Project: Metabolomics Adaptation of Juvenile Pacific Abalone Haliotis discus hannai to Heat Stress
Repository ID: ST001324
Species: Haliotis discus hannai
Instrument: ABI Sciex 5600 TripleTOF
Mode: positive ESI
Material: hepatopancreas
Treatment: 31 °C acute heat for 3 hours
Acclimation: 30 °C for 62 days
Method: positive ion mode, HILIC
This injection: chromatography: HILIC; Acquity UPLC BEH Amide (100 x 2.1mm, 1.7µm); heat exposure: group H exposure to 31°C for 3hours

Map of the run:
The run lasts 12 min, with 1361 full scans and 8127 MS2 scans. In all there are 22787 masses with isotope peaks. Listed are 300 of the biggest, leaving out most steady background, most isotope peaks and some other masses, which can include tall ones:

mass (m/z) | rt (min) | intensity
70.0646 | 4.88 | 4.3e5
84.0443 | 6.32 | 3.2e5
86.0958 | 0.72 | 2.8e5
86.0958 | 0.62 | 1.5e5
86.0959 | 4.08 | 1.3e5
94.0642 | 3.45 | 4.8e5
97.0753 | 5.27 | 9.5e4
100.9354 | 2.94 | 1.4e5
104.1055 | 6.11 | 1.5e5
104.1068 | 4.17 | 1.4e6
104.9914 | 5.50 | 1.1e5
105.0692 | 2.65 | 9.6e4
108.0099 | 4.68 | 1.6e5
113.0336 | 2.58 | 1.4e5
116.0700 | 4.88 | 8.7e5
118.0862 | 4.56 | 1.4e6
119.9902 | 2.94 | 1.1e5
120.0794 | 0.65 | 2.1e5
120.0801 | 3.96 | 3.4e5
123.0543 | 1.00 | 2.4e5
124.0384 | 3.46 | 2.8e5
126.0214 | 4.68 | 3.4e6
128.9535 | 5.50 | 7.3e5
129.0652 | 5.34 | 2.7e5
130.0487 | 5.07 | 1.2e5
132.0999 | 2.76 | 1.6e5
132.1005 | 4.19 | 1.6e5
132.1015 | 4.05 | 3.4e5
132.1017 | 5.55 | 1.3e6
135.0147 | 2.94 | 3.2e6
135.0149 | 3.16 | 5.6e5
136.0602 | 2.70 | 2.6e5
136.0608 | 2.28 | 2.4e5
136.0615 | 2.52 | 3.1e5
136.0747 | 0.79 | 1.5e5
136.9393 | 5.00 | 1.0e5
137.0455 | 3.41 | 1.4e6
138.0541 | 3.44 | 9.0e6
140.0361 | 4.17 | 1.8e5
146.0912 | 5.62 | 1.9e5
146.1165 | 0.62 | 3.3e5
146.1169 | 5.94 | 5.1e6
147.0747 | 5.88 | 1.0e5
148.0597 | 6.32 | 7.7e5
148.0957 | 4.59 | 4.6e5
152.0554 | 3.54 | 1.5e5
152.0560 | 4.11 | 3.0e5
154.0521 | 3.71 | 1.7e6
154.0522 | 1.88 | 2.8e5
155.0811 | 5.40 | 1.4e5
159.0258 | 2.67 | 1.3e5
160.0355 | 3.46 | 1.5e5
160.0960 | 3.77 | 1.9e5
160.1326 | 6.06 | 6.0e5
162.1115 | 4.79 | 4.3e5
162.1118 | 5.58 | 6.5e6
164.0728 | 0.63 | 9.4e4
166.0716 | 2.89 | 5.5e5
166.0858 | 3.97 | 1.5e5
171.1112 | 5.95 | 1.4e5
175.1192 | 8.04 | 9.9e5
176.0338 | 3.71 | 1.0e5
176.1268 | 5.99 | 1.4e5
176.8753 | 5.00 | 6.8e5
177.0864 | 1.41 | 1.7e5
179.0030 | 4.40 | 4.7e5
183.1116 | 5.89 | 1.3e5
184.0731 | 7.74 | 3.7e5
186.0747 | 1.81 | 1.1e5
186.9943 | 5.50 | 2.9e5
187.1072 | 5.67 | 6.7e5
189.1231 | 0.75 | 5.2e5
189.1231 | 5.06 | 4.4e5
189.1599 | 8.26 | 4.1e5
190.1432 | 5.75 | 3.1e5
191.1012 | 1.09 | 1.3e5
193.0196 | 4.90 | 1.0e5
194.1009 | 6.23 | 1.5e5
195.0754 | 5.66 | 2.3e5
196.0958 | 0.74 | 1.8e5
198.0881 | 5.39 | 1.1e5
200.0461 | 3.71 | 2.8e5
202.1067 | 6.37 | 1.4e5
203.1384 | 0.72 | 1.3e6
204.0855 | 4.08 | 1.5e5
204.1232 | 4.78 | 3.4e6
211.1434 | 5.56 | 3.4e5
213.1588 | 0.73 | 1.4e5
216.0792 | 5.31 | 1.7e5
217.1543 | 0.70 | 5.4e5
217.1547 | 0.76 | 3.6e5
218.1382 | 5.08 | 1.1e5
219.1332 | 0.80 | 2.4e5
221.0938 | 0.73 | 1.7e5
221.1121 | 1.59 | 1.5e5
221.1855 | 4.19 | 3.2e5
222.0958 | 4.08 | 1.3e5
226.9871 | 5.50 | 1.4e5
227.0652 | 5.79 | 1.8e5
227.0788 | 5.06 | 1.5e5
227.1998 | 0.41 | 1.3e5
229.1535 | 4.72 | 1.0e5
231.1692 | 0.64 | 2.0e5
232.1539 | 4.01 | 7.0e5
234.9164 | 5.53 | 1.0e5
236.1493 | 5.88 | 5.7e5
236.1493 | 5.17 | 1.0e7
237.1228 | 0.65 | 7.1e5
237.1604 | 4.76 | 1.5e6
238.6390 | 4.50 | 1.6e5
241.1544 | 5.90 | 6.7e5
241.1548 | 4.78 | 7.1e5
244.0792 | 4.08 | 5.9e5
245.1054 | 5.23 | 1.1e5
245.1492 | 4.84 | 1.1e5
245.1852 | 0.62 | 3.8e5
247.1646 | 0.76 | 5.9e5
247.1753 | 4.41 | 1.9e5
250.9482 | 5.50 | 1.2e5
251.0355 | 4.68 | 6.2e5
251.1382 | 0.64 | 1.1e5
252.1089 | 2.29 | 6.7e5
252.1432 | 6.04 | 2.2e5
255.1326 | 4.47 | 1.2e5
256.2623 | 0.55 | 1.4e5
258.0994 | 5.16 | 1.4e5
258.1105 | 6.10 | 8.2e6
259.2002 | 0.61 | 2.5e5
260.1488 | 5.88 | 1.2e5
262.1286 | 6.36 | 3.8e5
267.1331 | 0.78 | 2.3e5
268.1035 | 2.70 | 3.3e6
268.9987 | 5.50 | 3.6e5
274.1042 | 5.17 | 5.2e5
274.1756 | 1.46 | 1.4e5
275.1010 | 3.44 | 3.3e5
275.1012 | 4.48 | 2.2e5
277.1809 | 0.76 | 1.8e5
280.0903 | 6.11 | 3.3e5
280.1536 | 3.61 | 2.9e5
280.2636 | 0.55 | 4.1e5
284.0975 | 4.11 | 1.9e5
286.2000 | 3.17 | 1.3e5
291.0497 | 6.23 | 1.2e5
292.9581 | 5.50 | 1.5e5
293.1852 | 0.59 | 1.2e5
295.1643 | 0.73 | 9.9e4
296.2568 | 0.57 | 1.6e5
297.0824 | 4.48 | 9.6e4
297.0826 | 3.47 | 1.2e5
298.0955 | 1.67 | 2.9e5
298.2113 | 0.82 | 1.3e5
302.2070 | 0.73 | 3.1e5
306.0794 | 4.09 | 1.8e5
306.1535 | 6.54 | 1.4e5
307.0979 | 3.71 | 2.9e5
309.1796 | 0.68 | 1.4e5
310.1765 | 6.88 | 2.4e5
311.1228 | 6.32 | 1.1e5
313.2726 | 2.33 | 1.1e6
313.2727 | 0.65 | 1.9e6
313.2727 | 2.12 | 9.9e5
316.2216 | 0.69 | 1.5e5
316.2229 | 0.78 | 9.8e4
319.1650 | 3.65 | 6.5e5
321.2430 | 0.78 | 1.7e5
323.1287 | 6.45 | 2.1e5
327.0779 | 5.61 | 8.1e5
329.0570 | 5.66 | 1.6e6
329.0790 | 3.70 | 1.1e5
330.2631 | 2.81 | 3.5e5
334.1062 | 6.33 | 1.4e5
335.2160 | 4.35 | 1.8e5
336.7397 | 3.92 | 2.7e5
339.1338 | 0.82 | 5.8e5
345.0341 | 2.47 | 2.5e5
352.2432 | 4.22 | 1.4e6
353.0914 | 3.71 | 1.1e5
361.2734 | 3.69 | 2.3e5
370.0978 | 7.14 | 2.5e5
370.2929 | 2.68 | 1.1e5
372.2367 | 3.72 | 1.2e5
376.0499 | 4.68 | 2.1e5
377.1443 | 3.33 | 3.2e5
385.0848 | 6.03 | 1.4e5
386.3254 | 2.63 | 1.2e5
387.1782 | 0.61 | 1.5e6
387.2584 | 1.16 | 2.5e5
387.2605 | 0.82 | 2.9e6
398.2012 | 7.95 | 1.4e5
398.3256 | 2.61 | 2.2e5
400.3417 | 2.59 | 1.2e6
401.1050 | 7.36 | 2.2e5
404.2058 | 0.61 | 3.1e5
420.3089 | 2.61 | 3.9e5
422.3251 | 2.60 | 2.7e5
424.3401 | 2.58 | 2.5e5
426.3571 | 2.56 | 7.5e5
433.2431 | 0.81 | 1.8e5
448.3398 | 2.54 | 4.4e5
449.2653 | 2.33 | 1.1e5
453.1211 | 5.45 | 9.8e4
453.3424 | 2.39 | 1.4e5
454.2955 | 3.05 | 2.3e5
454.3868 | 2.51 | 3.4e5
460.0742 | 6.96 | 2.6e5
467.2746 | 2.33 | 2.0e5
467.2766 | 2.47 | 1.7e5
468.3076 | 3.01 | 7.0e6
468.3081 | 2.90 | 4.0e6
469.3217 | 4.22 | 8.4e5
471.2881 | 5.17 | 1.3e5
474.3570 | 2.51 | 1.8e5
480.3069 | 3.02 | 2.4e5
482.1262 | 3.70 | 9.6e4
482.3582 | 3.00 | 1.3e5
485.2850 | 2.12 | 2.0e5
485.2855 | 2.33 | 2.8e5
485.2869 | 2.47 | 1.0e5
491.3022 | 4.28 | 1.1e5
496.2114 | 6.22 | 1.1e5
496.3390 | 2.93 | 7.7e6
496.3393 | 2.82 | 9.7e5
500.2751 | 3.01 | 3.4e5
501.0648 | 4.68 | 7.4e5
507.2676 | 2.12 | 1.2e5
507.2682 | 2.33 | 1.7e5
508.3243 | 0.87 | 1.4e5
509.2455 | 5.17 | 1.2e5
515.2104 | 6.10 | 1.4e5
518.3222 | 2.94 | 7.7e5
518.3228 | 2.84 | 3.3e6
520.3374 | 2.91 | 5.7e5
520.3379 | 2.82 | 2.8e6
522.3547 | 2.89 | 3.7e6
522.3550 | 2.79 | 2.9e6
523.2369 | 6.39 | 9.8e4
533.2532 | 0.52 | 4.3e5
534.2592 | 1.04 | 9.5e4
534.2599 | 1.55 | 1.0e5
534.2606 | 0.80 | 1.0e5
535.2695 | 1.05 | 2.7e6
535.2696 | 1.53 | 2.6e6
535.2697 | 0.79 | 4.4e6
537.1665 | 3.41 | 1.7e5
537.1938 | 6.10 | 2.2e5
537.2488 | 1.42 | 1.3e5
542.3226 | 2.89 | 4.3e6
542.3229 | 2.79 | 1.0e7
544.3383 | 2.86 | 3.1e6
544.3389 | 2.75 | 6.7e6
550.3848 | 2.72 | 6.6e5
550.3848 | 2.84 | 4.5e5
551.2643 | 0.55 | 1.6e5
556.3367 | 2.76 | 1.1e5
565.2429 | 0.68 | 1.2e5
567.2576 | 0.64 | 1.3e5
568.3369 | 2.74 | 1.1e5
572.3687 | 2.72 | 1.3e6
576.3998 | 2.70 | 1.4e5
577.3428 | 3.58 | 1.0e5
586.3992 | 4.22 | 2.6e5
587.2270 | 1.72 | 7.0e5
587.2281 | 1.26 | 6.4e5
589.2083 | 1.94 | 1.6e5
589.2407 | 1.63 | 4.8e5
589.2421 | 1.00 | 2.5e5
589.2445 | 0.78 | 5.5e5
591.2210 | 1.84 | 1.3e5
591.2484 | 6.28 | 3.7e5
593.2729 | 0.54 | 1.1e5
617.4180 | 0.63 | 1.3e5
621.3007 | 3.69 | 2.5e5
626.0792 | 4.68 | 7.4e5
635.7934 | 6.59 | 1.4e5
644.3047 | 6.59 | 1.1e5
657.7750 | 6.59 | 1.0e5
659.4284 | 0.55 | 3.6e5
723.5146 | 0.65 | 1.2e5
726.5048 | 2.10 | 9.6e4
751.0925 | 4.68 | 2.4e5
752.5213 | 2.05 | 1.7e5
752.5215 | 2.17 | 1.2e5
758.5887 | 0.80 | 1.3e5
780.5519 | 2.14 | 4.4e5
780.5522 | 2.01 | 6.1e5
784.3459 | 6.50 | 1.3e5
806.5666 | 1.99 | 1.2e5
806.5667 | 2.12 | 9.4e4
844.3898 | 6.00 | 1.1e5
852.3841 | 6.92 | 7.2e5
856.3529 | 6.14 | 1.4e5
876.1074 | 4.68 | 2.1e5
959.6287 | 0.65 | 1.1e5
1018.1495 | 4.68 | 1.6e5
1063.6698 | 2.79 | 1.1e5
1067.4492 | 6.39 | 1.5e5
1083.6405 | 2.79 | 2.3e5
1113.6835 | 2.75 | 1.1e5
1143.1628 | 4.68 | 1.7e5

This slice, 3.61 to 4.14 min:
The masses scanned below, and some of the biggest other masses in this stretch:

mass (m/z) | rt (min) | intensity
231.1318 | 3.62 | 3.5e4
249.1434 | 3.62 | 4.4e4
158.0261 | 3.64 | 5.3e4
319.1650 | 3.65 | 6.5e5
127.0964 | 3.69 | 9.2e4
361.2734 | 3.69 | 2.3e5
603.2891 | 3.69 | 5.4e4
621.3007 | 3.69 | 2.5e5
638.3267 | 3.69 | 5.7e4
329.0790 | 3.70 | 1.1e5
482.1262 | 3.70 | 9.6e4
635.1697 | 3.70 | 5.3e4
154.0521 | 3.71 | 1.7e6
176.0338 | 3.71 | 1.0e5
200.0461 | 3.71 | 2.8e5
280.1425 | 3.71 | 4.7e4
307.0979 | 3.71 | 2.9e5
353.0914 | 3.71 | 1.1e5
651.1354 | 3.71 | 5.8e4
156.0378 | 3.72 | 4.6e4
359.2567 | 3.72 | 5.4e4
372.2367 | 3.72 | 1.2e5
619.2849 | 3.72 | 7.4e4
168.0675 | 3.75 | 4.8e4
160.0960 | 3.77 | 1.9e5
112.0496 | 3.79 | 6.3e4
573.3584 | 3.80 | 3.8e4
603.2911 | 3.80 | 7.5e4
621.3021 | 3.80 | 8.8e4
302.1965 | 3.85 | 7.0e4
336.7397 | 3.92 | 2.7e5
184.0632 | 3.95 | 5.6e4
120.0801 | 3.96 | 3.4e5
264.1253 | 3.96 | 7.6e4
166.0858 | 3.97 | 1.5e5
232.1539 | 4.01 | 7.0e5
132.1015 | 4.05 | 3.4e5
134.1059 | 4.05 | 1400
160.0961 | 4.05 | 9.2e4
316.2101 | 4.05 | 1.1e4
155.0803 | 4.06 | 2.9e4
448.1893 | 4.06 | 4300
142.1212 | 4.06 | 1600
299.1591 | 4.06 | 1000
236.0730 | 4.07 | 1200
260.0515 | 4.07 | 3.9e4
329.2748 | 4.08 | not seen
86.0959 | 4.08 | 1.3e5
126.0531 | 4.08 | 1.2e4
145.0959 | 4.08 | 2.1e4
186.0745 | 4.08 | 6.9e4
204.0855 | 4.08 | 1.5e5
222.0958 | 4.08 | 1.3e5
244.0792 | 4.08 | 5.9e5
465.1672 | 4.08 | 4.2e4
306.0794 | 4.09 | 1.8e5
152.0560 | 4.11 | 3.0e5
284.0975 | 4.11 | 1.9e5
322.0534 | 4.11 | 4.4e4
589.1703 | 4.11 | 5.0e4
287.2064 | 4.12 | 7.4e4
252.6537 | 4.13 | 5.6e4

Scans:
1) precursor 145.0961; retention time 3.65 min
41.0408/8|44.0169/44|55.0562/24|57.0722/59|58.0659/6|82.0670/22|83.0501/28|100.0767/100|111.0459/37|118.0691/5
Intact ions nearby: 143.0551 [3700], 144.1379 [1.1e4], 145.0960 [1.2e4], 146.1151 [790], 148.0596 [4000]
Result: [M+H]+ of C6H12N2O2; a weak lead is Adipamide, NC(=O)CCCCC(N)=O or something close to it. Likely class: Fatty Acyls.
Possible structures for C6H12N2O2 [M+H]+ (probability): Adipamide, NC(=O)CCCCC(N)=O: 0.44; 6-hydroxyiminohexanamide, NC(=O)CCCCC=NO: 0.03; none of these: 0.53
Fragment ions: 55.0562 C4H7+ (C2H6N2O2 lost); 58.0659 C3H8N+ (C3H5NO2 lost); 82.0670 C5H8N+ (CH5NO2 lost); 83.0501 C5H7O+ (CH6N2O lost); 100.0767 C5H10NO+ (CH3NO lost)

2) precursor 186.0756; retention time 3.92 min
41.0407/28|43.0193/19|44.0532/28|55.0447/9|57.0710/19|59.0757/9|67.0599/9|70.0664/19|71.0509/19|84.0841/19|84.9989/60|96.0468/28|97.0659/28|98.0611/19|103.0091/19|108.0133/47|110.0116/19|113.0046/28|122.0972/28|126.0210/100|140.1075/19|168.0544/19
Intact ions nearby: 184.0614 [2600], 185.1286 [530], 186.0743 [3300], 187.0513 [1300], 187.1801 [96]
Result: Ion formula probably C8H12NO4+. A better scan would help confirm this. Much of the strong signal is not assigned to this ion.

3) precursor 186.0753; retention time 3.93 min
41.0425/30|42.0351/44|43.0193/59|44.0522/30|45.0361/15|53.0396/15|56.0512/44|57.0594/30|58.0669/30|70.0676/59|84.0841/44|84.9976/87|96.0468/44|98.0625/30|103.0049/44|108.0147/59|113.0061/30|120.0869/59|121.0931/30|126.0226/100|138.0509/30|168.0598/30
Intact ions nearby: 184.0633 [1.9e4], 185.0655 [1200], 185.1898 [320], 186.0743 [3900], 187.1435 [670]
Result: Ion formula probably C8H12NO4+. A better scan would help confirm this. Much of the strong signal is not assigned to this ion.

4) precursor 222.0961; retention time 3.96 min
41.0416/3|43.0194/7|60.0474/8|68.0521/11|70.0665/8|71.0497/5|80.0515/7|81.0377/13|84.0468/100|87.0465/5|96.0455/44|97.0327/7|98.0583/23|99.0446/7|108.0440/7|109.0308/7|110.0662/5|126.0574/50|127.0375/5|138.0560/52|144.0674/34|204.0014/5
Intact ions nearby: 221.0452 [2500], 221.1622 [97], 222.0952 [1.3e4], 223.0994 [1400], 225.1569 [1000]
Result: Likely formula C8H15NO6 ([M+H]+, ion C8H16NO6+). Likely class: Organooxygen compounds.
Possible structures for C8H15NO6 [M+H]+ (probability): N-acetylglucosamine, CC(=O)NC1C(O)OC(CO)C(O)C1O: 0.22; N-Acetyl-D-Mannosamine, CC(=O)NC(C=O)C(O)C(O)C(O)CO: 0.11; CC(=O)NC(C(=O)C(O)CO)C(O)CO: 0.04; none of these: 0.63
Fragment ions: 43.0194 C2H3O+; 70.0665 C4H8N+; 71.0497 C4H7O+; 80.0515 C5H6N+; 96.0455 C5H6NO+; 99.0446 C5H7O2+; 108.0440 C6H6NO+; 109.0308 C6H5O2+; 126.0574 C6H8NO2+; 138.0560 C7H8NO2+; 144.0674 C6H10NO3+ (C2H6O3 lost)

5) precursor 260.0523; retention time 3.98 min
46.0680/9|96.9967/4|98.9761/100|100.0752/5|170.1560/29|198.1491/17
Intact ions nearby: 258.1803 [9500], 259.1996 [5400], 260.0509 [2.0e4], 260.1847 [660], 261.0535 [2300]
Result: Elutes with scan 4, and together they fit one molecule, C8H15NO6, as [M+H]+ there and [M+K]+ here. So this ion is probably C8H15KNO6+.

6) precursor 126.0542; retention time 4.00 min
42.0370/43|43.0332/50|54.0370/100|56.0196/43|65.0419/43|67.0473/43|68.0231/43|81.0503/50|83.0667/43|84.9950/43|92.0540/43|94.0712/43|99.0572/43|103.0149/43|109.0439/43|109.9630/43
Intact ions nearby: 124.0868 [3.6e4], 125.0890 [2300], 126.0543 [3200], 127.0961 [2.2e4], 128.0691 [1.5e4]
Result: Ion formula probably C6H8NO2+. Possibly formed in the source. Much of the strong signal is not assigned to this ion.

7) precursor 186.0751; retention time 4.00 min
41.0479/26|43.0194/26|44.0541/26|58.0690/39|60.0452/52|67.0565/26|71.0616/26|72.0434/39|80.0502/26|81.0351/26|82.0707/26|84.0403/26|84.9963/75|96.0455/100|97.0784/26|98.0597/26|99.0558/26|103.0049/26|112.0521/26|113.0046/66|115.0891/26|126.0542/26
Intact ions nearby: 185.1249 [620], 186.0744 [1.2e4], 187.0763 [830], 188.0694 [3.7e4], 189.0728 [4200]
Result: Ion formula probably C8H12NO4+. A better scan would help confirm this. Much of the strong signal is not assigned to this ion.

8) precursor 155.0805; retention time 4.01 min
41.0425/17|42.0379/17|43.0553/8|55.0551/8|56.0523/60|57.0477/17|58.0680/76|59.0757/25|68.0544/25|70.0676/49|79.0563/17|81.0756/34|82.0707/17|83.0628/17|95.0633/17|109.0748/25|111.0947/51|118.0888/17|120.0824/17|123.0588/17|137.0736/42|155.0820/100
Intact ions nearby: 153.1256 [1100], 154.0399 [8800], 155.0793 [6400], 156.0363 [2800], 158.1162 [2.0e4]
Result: Ion formula probably C7H11N2O2+. Much of the strong signal is not assigned to this ion.

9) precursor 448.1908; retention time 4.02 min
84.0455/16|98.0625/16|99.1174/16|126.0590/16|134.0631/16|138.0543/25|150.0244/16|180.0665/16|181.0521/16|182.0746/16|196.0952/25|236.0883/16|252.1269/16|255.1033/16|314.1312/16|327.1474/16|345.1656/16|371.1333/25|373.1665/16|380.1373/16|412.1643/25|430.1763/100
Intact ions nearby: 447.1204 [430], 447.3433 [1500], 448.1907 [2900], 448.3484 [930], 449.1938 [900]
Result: Neutral losses: C2H5NO2 to 373.1665. Small ions: 99.1174 C7H15+, 84.0455 C4H6NO+. Possible markers: 84.0455 (glutamate or glutamine fragment).

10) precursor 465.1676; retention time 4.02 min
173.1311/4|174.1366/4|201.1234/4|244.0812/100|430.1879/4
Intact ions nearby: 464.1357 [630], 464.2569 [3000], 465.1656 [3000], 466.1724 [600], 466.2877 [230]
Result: Elutes with scan 4, and together they fit one molecule, C8H15NO6, as [M+H]+ there and [2M+Na]+ here. So this ion is probably C16H30N2NaO12+.

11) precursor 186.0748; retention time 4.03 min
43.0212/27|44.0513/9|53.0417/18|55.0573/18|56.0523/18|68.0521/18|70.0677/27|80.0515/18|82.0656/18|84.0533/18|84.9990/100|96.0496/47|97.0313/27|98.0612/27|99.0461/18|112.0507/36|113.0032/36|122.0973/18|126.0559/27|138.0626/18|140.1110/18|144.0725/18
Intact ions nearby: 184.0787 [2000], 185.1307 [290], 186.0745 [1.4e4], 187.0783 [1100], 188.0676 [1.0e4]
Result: The ion is C8H12NO4+. Much of the strong signal is not assigned to this ion.

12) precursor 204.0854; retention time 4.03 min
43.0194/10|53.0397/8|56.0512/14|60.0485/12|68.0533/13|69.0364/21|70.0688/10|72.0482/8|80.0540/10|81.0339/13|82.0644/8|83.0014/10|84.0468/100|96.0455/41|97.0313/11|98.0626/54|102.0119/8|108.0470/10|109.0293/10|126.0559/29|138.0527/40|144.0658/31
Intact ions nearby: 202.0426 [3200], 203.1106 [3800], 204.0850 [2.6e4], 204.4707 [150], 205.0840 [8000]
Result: Appears at about the same time as scan 4, and the two masses fit one molecule, C8H15NO6, as [M+H]+ there and [M+H-H2O]+ here. That would make the ion C8H14NO5+.

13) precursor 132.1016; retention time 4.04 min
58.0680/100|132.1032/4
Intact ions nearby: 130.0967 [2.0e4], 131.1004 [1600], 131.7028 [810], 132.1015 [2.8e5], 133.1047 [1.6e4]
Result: The ion is C6H14NO2+. Much of the strong signal is not assigned to this ion.

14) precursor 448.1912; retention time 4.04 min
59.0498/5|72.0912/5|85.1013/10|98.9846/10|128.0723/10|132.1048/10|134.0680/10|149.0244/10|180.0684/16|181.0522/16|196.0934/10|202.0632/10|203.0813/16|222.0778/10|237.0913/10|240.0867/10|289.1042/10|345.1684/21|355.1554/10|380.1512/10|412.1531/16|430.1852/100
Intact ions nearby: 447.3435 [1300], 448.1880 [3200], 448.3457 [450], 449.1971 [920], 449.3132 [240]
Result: Neutral losses: H2O to 430.1852. Small ions: 85.1013 C6H13+, 59.0498 C3H7O+. Tentative formulas, best first: C18H30N3O10+, score 0.16.

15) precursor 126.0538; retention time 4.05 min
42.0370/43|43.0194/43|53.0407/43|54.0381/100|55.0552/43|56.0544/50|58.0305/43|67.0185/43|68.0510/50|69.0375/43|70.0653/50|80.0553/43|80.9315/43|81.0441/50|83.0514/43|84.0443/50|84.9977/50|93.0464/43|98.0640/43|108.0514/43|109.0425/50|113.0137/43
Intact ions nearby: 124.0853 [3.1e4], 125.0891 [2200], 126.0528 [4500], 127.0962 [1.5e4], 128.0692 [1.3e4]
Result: Ion formula probably C6H8NO2+. Possibly formed in the source. Much of the strong signal is not assigned to this ion.

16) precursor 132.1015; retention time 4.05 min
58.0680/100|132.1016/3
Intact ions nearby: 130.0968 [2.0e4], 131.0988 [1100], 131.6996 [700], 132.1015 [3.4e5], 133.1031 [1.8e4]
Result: The ion is C6H14NO2+. A better scan would help confirm this. Much of the strong signal is not assigned to this ion.

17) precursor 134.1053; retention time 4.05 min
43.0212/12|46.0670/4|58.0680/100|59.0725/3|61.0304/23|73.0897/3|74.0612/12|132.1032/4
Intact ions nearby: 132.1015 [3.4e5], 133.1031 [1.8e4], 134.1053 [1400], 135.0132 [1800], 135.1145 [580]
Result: Small ions: 74.0612 C3H8NO+, 61.0304 C2H5O2+.

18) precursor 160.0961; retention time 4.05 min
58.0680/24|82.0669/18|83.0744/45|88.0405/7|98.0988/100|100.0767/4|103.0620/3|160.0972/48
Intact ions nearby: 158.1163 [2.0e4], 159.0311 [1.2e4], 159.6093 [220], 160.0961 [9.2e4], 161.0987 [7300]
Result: The ion is C7H14NO3+.
Fragment ions: 82.0669 C5H8N+ (C2H6O3 lost); 88.0405 C3H6NO2+ (C4H8O lost); 98.0988 C6H12N+ (CH2O3 lost); 160.0972 C7H14NO3+ precursor

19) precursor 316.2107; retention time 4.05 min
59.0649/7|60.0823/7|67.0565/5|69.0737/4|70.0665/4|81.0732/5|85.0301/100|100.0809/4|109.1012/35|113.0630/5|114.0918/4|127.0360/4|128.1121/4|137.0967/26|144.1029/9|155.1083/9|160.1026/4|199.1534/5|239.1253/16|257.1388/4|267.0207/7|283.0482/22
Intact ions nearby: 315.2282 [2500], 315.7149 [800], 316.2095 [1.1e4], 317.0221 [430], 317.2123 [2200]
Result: Level 3: CAR 9:1;O | C16H29NO5 | [M+H]+. The places of the oxygens and of any double bond are not determined.
Fragment ions: 60.0823 C3H10N+; 85.0301 C4H5O2+; 109.1012 C8H13+; 137.0967 C9H13O+; 144.1029 C7H14NO2+; 155.1083 C9H15O2+

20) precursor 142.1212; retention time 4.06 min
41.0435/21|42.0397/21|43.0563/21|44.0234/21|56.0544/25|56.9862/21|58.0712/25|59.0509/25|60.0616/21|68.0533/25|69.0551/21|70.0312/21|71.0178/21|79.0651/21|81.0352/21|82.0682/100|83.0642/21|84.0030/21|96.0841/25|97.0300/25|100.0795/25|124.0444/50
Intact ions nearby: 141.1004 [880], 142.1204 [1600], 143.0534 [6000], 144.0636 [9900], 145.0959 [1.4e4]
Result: Not annotated.

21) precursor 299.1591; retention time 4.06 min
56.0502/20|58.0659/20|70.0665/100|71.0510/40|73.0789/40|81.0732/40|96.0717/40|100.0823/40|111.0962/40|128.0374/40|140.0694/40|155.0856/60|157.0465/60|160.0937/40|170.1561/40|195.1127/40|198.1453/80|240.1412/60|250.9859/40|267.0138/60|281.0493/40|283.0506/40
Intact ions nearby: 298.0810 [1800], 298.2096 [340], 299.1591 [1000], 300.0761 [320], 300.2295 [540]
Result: Small ions: 71.0510 C4H7O+, 70.0665 C4H8N+, 58.0659 C3H8N+, 56.0502 C3H6N+. Possible markers: 70.0665 (proline immonium).

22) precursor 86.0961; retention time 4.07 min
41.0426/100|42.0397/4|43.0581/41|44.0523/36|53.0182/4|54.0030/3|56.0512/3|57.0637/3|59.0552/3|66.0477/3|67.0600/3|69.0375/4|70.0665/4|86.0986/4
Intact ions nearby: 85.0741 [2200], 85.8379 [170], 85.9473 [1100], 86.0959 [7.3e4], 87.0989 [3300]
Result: Ion formula probably C5H12N+. A better scan would help confirm this. Much of the strong signal is not assigned to this ion.

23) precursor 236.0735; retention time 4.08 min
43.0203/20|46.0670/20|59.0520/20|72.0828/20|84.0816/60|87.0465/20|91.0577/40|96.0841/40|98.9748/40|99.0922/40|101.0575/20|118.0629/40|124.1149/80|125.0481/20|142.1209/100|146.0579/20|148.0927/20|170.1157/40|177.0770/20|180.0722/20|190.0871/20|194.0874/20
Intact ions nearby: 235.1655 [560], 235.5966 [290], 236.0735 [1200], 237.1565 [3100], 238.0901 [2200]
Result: Small ions: 84.0816 C5H10N+, 72.0828 C4H10N+, 46.0670 C2H8N+. Possible markers: 84.0816 (lysine or pipecolate immonium).

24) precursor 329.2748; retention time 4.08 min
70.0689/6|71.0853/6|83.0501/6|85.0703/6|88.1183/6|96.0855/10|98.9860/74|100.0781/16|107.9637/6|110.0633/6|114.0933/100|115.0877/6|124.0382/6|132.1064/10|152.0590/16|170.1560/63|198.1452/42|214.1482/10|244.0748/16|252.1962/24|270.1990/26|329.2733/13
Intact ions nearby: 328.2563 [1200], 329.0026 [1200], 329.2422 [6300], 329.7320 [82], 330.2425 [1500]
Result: Small ions: 115.0877 C5H11N2O+, 114.0933 C6H12NO+, 100.0781 C5H10NO+, 71.0853 C5H11+.

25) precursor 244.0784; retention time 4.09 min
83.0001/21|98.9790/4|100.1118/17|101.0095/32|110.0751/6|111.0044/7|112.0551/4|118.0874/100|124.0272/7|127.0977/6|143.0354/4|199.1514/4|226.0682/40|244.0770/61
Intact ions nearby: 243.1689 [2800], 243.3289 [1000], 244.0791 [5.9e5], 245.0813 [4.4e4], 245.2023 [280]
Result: Appears at about the same time as scan 4, and together they fit one molecule, C8H15NO6, as [M+H]+ there and [M+Na]+ here. Going by this scan only: Tentative formulas, best first: C8H15NNaO6+, score 0.70. If right, neutral C8H15NO6, [M+Na]+. Assuming C8H15NNaO6+: fragments: 226.0682 C8H13NNaO5+, 143.0354 C6H7O4+, 118.0874 C5H12NO2+.

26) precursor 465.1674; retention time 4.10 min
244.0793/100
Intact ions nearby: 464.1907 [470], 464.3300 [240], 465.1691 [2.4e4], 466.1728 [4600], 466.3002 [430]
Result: Elutes with scan 4, and together they fit one molecule, C8H15NO6, as [M+H]+ there and [2M+Na]+ here. The ion is then C16H30N2NaO12+.
Fragment ions: 244.0793 C8H15NNaO6+

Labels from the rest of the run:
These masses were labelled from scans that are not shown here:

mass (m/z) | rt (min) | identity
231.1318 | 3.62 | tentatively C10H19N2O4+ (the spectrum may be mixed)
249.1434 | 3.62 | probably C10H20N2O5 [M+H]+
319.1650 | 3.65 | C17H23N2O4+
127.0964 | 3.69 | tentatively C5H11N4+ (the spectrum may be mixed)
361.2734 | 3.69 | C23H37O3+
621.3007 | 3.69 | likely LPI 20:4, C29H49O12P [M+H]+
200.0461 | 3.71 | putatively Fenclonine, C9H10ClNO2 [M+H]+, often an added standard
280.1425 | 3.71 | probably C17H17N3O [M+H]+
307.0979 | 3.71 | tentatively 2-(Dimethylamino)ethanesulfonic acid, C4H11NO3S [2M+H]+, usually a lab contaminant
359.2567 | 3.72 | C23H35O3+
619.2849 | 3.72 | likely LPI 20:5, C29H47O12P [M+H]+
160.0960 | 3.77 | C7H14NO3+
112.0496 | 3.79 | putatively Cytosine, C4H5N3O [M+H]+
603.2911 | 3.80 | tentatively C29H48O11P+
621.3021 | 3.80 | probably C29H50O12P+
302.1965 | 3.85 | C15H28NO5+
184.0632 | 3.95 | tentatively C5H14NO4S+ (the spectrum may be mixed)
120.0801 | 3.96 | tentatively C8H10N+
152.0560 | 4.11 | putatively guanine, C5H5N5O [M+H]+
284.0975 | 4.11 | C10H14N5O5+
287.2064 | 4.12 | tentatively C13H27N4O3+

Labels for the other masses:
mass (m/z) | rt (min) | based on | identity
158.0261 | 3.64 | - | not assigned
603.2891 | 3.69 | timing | probably [M+H-H2O]+ of the molecule that gives 621.3007 (likely LPI 20:4)
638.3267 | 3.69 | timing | probably [M+NH4]+ of the molecule that gives 621.3007 (likely LPI 20:4)
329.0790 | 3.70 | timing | probably [2M+Na]+ of the molecule that gives 307.0979 (tentatively 2-(Dimethylamino)ethanesulfonic acid), usually a lab contaminant
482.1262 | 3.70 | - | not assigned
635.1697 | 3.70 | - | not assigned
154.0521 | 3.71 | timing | probably [M+H]+ of the molecule that gives 307.0979 (tentatively 2-(Dimethylamino)ethanesulfonic acid), usually a lab contaminant
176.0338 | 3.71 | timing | probably [M+Na]+ of the molecule that gives 307.0979 (tentatively 2-(Dimethylamino)ethanesulfonic acid), usually a lab contaminant
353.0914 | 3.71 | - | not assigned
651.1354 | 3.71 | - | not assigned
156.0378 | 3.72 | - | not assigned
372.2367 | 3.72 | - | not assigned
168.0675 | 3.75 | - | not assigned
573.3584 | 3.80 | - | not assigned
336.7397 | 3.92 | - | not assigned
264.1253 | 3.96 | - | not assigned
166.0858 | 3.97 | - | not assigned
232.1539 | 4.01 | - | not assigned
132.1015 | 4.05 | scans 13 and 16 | probably C6H14NO2+ (the spectrum may be mixed)
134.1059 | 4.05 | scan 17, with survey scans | probably an isotope peak of 132.1015
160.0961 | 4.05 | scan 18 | C7H14NO3+
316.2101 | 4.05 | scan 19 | CAR 9:1;O, C16H29NO5 [M+H]+
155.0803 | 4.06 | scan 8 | tentatively C7H11N2O2+ (the spectrum may be mixed)
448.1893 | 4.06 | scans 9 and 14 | not assigned
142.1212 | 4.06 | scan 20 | not assigned
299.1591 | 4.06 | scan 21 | not assigned
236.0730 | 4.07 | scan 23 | not assigned
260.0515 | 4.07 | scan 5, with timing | probably [M+K]+ of the molecule that gives 222.0958 (C8H15NO6)
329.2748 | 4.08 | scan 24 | not assigned
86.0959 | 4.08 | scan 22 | tentatively C5H12N+ (the spectrum may be mixed)
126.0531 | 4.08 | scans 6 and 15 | tentatively C6H8NO2+ (the spectrum may be mixed)
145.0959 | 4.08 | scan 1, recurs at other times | tentatively Adipamide or an isomer, C6H12N2O2 [M+H]+ (perhaps background, or a peak's tail)
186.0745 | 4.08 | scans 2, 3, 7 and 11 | tentatively C8H12NO4+ (the spectrum may be mixed)
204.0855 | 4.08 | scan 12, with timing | probably [M+H-H2O]+ of the molecule that gives 222.0958 (C8H15NO6)
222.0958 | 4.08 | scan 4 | probably C8H15NO6 [M+H]+
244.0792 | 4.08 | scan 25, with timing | probably [M+Na]+ of the molecule that gives 222.0958 (C8H15NO6)
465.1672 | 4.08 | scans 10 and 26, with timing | probably [2M+Na]+ of the molecule that gives 222.0958 (C8H15NO6)
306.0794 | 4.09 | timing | probably [M+Na]+ of the molecule that gives 284.0975 (C10H13N5O5)
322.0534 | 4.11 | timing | probably [M+K]+ of the molecule that gives 284.0975 (C10H13N5O5)
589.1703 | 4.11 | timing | probably [2M+Na]+ of the molecule that gives 284.0975 (C10H13N5O5)
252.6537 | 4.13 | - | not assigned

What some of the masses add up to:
- At 3.69 min, 3 masses probably come from one molecule, likely LPI 20:4 (C29H49O12P): 621.3007 [M+H]+, 638.3267 [M+NH4]+ and 603.2891 [M+H-H2O]+.
- At 3.71 min, 4 masses probably come from one molecule, tentatively 2-(Dimethylamino)ethanesulfonic acid (C4H11NO3S), usually a lab contaminant: 307.0979 [2M+H]+, 154.0521 [M+H]+, 176.0338 [M+Na]+ and 329.0790 [2M+Na]+.
- At 4.08 min, 5 masses probably come from one molecule, C8H15NO6: 222.0958 [M+H]+, 244.0792 [M+Na]+, 260.0515 [M+K]+, 204.0855 [M+H-H2O]+ and 465.1672 [2M+Na]+.
- At 4.11 min, 4 masses probably come from one molecule, C10H13N5O5: 284.0975 [M+H]+, 306.0794 [M+Na]+, 322.0534 [M+K]+ and 589.1703 [2M+Na]+.